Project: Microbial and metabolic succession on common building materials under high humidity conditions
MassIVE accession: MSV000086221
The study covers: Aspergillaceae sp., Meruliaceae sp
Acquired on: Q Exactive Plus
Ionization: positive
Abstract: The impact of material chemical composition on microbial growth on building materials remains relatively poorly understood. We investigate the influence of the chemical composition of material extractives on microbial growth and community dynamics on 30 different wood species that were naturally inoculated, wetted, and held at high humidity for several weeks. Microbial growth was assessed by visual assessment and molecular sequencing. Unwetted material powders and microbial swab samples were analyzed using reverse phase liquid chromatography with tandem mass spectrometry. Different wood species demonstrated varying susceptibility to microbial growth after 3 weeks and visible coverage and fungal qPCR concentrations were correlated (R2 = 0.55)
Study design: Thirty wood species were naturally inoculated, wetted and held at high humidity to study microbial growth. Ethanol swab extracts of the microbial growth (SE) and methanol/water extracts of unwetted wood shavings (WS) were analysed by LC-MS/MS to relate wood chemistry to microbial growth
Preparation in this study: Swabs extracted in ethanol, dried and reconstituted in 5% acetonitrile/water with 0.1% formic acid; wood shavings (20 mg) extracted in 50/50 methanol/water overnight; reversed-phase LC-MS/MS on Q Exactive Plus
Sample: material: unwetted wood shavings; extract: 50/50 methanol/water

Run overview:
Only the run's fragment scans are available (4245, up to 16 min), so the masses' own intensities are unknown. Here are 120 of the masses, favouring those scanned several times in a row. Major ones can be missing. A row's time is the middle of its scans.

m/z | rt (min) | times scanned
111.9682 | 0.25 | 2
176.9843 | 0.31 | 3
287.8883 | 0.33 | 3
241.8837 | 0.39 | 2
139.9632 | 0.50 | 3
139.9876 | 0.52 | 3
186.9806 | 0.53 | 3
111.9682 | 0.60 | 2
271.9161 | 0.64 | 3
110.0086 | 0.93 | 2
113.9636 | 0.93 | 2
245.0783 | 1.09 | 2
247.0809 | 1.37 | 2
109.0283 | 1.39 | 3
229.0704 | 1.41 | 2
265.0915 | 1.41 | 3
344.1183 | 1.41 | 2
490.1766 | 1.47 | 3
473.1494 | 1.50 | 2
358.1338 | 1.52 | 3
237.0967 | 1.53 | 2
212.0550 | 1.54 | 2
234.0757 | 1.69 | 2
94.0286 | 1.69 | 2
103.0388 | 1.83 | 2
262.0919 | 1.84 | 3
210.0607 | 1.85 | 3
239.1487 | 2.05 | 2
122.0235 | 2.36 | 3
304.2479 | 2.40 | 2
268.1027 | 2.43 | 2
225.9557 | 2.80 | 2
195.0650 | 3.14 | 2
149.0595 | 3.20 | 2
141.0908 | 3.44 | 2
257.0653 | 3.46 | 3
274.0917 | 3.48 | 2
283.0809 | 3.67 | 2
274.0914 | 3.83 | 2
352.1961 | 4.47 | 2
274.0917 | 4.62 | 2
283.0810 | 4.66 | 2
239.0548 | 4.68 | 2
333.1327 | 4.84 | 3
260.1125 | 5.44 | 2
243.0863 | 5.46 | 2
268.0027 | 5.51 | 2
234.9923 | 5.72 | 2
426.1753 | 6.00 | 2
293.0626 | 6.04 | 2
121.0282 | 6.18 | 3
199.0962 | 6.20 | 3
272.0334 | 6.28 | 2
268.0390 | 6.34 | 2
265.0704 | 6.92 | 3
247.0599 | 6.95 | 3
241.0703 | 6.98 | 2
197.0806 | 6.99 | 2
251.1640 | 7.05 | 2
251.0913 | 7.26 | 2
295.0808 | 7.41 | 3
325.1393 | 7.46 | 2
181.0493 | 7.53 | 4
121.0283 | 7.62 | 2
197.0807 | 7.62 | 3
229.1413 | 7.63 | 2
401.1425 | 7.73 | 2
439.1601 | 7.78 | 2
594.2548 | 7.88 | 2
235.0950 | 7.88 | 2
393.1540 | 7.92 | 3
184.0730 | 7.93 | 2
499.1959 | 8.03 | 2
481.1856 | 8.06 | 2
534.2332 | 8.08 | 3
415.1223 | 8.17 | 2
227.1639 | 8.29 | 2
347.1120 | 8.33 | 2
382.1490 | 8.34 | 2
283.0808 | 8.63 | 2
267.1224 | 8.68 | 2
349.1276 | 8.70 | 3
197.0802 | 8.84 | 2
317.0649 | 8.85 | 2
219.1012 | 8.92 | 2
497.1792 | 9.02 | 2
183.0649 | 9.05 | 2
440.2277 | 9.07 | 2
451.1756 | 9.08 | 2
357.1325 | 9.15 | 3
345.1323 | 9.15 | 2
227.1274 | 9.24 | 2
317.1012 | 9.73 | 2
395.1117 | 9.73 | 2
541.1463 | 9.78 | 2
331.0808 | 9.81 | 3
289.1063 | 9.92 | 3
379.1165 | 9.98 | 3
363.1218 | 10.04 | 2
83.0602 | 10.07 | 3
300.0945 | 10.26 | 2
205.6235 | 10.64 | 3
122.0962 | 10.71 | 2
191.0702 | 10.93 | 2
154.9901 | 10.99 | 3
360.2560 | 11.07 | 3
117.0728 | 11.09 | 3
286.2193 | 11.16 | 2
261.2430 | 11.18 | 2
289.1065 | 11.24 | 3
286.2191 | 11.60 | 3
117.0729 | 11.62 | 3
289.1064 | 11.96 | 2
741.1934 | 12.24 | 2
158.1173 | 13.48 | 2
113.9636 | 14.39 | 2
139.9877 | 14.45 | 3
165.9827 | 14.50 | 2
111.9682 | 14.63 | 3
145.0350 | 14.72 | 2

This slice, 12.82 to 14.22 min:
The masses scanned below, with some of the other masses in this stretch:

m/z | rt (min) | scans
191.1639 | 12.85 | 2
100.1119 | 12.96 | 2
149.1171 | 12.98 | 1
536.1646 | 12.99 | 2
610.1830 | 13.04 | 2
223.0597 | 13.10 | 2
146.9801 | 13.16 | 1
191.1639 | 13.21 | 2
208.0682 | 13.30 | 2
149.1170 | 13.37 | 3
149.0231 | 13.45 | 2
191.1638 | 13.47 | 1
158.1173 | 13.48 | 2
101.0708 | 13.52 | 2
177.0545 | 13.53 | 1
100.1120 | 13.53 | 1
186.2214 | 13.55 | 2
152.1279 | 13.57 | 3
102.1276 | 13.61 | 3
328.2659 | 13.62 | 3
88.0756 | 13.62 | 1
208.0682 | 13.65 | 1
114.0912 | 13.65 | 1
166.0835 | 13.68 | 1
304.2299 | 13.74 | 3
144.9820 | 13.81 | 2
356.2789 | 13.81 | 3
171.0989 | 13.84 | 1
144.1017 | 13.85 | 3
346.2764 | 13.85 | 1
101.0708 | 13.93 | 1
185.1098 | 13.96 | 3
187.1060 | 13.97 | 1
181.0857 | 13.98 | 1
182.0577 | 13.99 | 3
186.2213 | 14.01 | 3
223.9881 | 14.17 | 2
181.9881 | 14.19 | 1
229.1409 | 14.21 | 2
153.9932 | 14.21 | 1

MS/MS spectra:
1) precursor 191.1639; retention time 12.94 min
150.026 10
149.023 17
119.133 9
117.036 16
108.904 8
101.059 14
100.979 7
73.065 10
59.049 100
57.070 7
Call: C10H23O3+; most likely C10H22O3 as [M+H]+. No structure assigned. (p = 0.97).
Candidates for C10H22O3 [M+H]+, with the chance of each: 1-(1-butoxypropan-2-yloxy)propan-2-ol, CCCCOCC(C)OCC(C)O: 0.17; 3-(3-butoxypropoxy)propan-1-ol, CCCCOCCCOCCCO (in silico): 0.03; other: 0.80

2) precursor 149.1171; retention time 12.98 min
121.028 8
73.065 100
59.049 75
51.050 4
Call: C7H17O3+; most likely C7H16O3 as [M+H]+. No structure assigned. (p = 0.98). Class: Organooxygen compounds.
Candidates for C7H16O3 [M+H]+, with the chance of each: 1-(1-methoxypropan-2-yloxy)propan-2-ol, COCC(C)OCC(C)O: 0.21; 2-(2-methoxypropoxy)propan-1-ol, COC(C)COC(C)CO: 0.03; other: 0.76

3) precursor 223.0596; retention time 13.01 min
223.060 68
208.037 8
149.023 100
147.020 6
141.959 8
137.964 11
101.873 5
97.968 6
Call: C11H11O5+; most likely C11H10O5 as [M+H]+. No structure assigned. (p = 0.91).
Candidates for C11H10O5 [M+H]+, with the chance of each: ethyl 2-(1,3-benzodioxol-5-yl)-2-oxoacetate, CCOC(=O)C(=O)c1ccc2c(c1)OCO2: 0.05; 2-(2-oxopropoxycarbonyl)benzoic acid, CC(=O)COC(=O)c1ccccc1C(=O)O: 0.04; 2-(oxiran-2-ylmethoxycarbonyl)benzoic acid, O=C(O)c1ccccc1C(=O)OCC1CO1: 0.03; other: 0.88

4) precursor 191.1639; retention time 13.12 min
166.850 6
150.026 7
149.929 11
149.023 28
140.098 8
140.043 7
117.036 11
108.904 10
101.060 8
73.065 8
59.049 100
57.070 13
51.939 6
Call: C10H23O3+; most likely C10H22O3 as [M+H]+. No structure assigned. (p = 0.97). Class: Organooxygen compounds.
Candidates for C10H22O3 [M+H]+, with the chance of each: 1-(1-butoxypropan-2-yloxy)propan-2-ol, CCCCOCC(C)OCC(C)O: 0.17; 3-(3-butoxypropoxy)propan-1-ol, CCCCOCCCOCCCO (in silico): 0.03; other: 0.80

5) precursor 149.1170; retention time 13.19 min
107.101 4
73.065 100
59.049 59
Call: The ion is C7H17O3+. (p = 0.99)

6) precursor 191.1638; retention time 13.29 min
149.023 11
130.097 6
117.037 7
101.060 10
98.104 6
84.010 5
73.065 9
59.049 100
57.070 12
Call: C10H23O3+; most likely C10H22O3 as [M+H]+. No structure assigned. (p = 0.95).
Candidates for C10H22O3 [M+H]+, with the chance of each: 1-(1-butoxypropan-2-yloxy)propan-2-ol, CCCCOCC(C)OCC(C)O: 0.17; 3-(3-butoxypropoxy)propan-1-ol, CCCCOCCCOCCCO (in silico): 0.03; other: 0.80

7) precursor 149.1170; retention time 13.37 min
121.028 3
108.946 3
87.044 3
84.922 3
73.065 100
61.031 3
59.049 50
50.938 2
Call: C7H17O3+; most likely C7H16O3 as [M+H]+. No structure assigned. (p = 0.98).
Candidates for C7H16O3 [M+H]+, with the chance of each: 1-(1-methoxypropan-2-yloxy)propan-2-ol, COCC(C)OCC(C)O: 0.21; 2-(2-methoxypropoxy)propan-1-ol, COC(C)COC(C)CO: 0.03; other: 0.76

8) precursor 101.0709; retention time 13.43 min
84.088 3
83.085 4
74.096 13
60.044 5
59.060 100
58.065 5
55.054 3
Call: C4H9N2O+; most likely C4H8N2O as [M+H]+. No structure assigned. (p = 0.92). Class: Carboxylic acids and derivatives.
Candidates for C4H8N2O [M+H]+, with the chance of each: CC(=O)N(C)C=N (in silico): 0.20; other: 0.80

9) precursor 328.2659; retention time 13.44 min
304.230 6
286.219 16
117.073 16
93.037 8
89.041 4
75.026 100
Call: Formula C19H37NOS ([M+H]+), rings plus double bonds: 2. No structure assigned.

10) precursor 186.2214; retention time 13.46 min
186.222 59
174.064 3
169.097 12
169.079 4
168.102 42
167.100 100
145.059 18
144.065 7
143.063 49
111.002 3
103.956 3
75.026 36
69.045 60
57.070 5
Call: Best ion formula, uncertain: C12H28N+. This scan alone may not settle the call. Much of the strong signal is not assigned to this ion.

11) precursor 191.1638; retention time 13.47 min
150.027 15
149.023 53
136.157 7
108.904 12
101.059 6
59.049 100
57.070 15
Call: Assigned ions: 101.059 C5H9O2+, 59.049 C3H7O+, 57.070 C4H9+. C10H23O3+; most likely C10H22O3 as [M+H]+. No structure assigned. (p = 0.95).
Candidates for C10H22O3 [M+H]+, with the chance of each: 1-(1-butoxypropan-2-yloxy)propan-2-ol, CCCCOCC(C)OCC(C)O: 0.17; 3-(3-butoxypropoxy)propan-1-ol, CCCCOCCCOCCCO (in silico): 0.03; other: 0.80

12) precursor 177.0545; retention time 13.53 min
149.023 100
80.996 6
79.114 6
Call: Peaks explained: 149.023 C8H5O3+, 80.996 C4HO2+. The ion is C10H9O3+. (p = 0.96).
Candidates, with the chance of each: Monoethyl phthalate, CCOC(=O)c1ccccc1C(=O)O as [M+H-H2O]+: 0.29; 2-ethoxybicyclo[4.2.0]octa-1(6),2,4-triene-7,8-dione, CCOc1cccc2c(=O)c(=O)c12 as [M+H]+: 0.04; other: 0.67

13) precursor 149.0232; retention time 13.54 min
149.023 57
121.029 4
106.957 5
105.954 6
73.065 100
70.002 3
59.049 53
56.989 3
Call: The ion is C8H5O3+. This scan alone may not settle the call. Much of the strong signal is not assigned to this ion.

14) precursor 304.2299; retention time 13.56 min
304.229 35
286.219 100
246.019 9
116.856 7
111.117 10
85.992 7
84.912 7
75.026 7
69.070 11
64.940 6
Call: Best ion formula, uncertain: C16H34NO2S+. This scan alone may not settle the call. (p = 0.83).
Candidates for C16H33NO2S [M+H]+, with the chance of each: 4-[[methyl(9-sulfanylnonyl)amino]methyl]oxan-4-ol, CN(CCCCCCCCCS)CC1(O)CCOCC1: 0.27; other: 0.73

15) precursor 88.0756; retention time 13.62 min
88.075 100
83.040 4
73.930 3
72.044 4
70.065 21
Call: Assigned ions: 72.044 C3H6NO+, 70.065 C4H8N+. C4H10NO+; most likely C4H9NO as [M+H]+. No structure assigned. (p = 0.98).
Candidates for C4H9NO [M+H]+, with the chance of each: 2-(1-Aziridinyl)ethanol, OCCN1CC1: 0.32; 2-(methylamino)prop-2-en-1-ol, C=C(CO)NC: 0.05; (1-methylaziridin-2-yl)methanol, CN1CC1CO: 0.04; other: 0.59

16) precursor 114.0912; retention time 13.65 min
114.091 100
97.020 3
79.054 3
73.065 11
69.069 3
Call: Fragments: 79.054 C6H7+, 73.065 C4H9O+, 69.069 C5H9+. The ion is C6H12NO+. (p = 1.00)

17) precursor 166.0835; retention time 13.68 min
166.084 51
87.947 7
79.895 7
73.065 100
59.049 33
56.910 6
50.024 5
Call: Best ion formula, uncertain: C7H13NNaO2+. This scan alone may not settle the call. (p = 0.64)

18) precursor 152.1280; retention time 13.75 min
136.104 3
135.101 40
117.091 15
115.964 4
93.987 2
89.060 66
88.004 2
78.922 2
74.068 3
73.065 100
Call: Likely 2-(2-Ethoxyethoxy)ethanol, CCOCCOCCO (C6H14O3, [M+NH4]+). (p = 0.80). Class: Organooxygen compounds.
Candidates for C6H14O3 [M+NH4]+, with the chance of each: 2-(2-Ethoxyethoxy)ethanol, CCOCCOCCO: 0.80; other: 0.20

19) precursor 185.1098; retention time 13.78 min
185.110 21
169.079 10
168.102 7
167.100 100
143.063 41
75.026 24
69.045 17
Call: Precursor loses H2O to 167.100, C3H6 to 143.063. Small ions: 69.045 C3H5N2+.

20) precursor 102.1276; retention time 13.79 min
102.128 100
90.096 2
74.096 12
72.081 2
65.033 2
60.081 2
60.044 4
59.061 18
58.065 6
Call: C6H16N+; most likely C6H15N as [M+H]+. No structure assigned.

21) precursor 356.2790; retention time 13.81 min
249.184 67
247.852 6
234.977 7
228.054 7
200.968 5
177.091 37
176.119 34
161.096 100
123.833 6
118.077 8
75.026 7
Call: [M+NH4]+ of C20H34O4; best candidate, uncertain: 1,4-bis(2-tert-butylperoxypropan-2-yl)benzene, CC(C)(C)OOC(C)(C)c1ccc(C(C)(C)OOC(C)(C)C)cc1. (p = 0.55).
Candidates for C20H34O4 [M+NH4]+, with the chance of each: 1,4-bis(2-tert-butylperoxypropan-2-yl)benzene, CC(C)(C)OOC(C)(C)c1ccc(C(C)(C)OOC(C)(C)C)cc1: 0.55; other: 0.45

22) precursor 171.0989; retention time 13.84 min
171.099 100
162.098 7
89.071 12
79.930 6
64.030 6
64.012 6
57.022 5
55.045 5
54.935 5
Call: The ion is C7H16NaO3+. Another ion of the same compound would help confirm this.

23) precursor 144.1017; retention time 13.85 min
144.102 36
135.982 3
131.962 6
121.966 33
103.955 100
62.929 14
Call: Best ion formula, uncertain: C7H14NO2+. Much of the strong signal is not assigned to this ion.

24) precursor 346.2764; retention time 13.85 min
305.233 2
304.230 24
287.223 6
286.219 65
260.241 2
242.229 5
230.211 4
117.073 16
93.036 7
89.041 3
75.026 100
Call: Formula candidates: C19H40NO2S+ 0.22. Precursor loses C3H6 to 304.230.

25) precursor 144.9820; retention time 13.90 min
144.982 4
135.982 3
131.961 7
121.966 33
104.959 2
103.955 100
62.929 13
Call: Reads as inorganic or metal-containing ion. (p = 0.80)

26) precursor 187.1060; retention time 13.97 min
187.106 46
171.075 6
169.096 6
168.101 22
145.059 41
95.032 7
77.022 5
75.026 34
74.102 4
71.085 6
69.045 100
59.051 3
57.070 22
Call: Precursor loses C3H6 to 145.059. Small ions: 71.085 C5H11+, 69.045 C3H5N2+, 57.070 C4H9+.

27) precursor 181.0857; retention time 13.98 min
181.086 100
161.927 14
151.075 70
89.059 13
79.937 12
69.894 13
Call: Assigned product ions: 151.075 C9H11O2+, 89.059 C4H9O2+. C10H13O3+; most likely C10H12O3 as [M+H]+. No structure assigned. (p = 0.91).
Candidates for C10H12O3 [M+H]+, with the chance of each: 4-methoxy-5-phenyl-1,3-dioxolane, COC1OCOC1c1ccccc1: 0.19; 4-(4-methoxyphenyl)-1,3-dioxolane, COc1ccc(C2COCO2)cc1: 0.06; 5,6-dimethoxy-1,3-dihydro-2-benzofuran, COc1cc2c(cc1OC)COC2: 0.03; 2-(4-oxo-2-propyl-3-pyranyl)acetaldehyde, CCCc1occc(=O)c1CC=O: 0.03; other: 0.69

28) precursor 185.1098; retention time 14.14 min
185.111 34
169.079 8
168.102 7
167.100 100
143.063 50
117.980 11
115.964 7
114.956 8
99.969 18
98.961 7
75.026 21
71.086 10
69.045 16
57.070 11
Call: Precursor loses H2O to 167.100, C3H6 to 143.063. Small ions: 71.086 C5H11+, 69.045 C3H5N2+, 57.070 C4H9+.

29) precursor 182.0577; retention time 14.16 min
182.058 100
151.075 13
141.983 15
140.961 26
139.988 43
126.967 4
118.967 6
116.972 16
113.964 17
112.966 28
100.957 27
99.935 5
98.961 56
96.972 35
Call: Reads as inorganic or metal-containing ion. This scan alone may not settle the call. (p = 0.74)

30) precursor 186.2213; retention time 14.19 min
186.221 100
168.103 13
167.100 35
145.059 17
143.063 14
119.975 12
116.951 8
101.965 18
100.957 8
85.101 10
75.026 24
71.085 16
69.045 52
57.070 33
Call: Best ion formula, uncertain: C12H28N+. This scan alone may not settle the call. Much of the strong signal is not assigned to this ion.

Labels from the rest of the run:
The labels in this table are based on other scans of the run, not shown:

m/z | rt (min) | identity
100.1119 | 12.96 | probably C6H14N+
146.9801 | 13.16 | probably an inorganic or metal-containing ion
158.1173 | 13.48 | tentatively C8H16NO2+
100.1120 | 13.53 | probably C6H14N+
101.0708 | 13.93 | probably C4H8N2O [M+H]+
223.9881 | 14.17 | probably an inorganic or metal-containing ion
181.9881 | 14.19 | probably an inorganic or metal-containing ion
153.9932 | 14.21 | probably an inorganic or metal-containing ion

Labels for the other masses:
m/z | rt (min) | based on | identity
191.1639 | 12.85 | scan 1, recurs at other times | probably C10H22O3 [M+H]+ (perhaps background, or a peak's tail)
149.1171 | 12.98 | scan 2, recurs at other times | probably C7H16O3 [M+H]+ (perhaps background, or a peak's tail)
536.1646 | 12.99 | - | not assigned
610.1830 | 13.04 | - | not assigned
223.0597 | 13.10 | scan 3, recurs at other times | probably C11H10O5 [M+H]+ (perhaps background, or a peak's tail)
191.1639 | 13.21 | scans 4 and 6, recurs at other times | probably C10H22O3 [M+H]+ (perhaps background, or a peak's tail)
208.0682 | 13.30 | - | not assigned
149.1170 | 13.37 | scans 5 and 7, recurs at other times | probably C7H16O3 [M+H]+ (perhaps background, or a peak's tail)
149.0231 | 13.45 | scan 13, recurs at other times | probably C8H5O3+ (the spectrum may be mixed) (perhaps background, or a peak's tail)
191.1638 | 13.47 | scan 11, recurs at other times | probably C10H22O3 [M+H]+ (perhaps background, or a peak's tail)
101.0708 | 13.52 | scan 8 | probably C4H8N2O [M+H]+
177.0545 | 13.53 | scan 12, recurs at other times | C10H9O3+ (perhaps background, or a peak's tail)
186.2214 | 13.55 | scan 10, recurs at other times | tentatively C12H28N+ (the spectrum may be mixed) (perhaps background, or a peak's tail)
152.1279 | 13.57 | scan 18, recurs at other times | likely 2-(2-Ethoxyethoxy)ethanol, C6H14O3 [M+NH4]+, usually a lab contaminant (perhaps background, or a peak's tail)
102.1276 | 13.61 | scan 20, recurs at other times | probably C6H15N [M+H]+ (perhaps background, or a peak's tail)
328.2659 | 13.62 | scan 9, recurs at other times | probably C19H37NOS [M+H]+ (perhaps background, or a peak's tail)
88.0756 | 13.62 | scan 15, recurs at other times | probably C4H9NO [M+H]+ (perhaps background, or a peak's tail)
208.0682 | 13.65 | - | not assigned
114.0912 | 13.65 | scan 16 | C6H12NO+
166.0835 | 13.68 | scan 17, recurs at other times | tentatively C7H13NNaO2+ (perhaps background, or a peak's tail)
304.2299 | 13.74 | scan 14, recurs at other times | tentatively C16H34NO2S+ (perhaps background, or a peak's tail)
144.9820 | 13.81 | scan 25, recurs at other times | probably an inorganic or metal-containing ion (perhaps background, or a peak's tail)
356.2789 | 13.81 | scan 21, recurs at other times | tentatively 1,4-bis(2-tert-butylperoxypropan-2-yl)benzene, C20H34O4 [M+NH4]+, usually a lab contaminant (perhaps background, or a peak's tail)
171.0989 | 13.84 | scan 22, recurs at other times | probably C7H16NaO3+ (perhaps background, or a peak's tail)
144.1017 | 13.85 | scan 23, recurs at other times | tentatively C7H14NO2+ (the spectrum may be mixed) (perhaps background, or a peak's tail)
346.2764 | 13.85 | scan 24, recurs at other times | not assigned (perhaps background, or a peak's tail)
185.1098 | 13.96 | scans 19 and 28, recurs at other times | not assigned (perhaps background, or a peak's tail)
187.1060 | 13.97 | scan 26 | not assigned
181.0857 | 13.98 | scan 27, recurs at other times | probably C10H12O3 [M+H]+ (perhaps background, or a peak's tail)
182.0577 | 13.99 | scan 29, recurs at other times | probably an inorganic or metal-containing ion (perhaps background, or a peak's tail)
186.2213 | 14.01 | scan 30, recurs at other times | tentatively C12H28N+ (the spectrum may be mixed) (perhaps background, or a peak's tail)
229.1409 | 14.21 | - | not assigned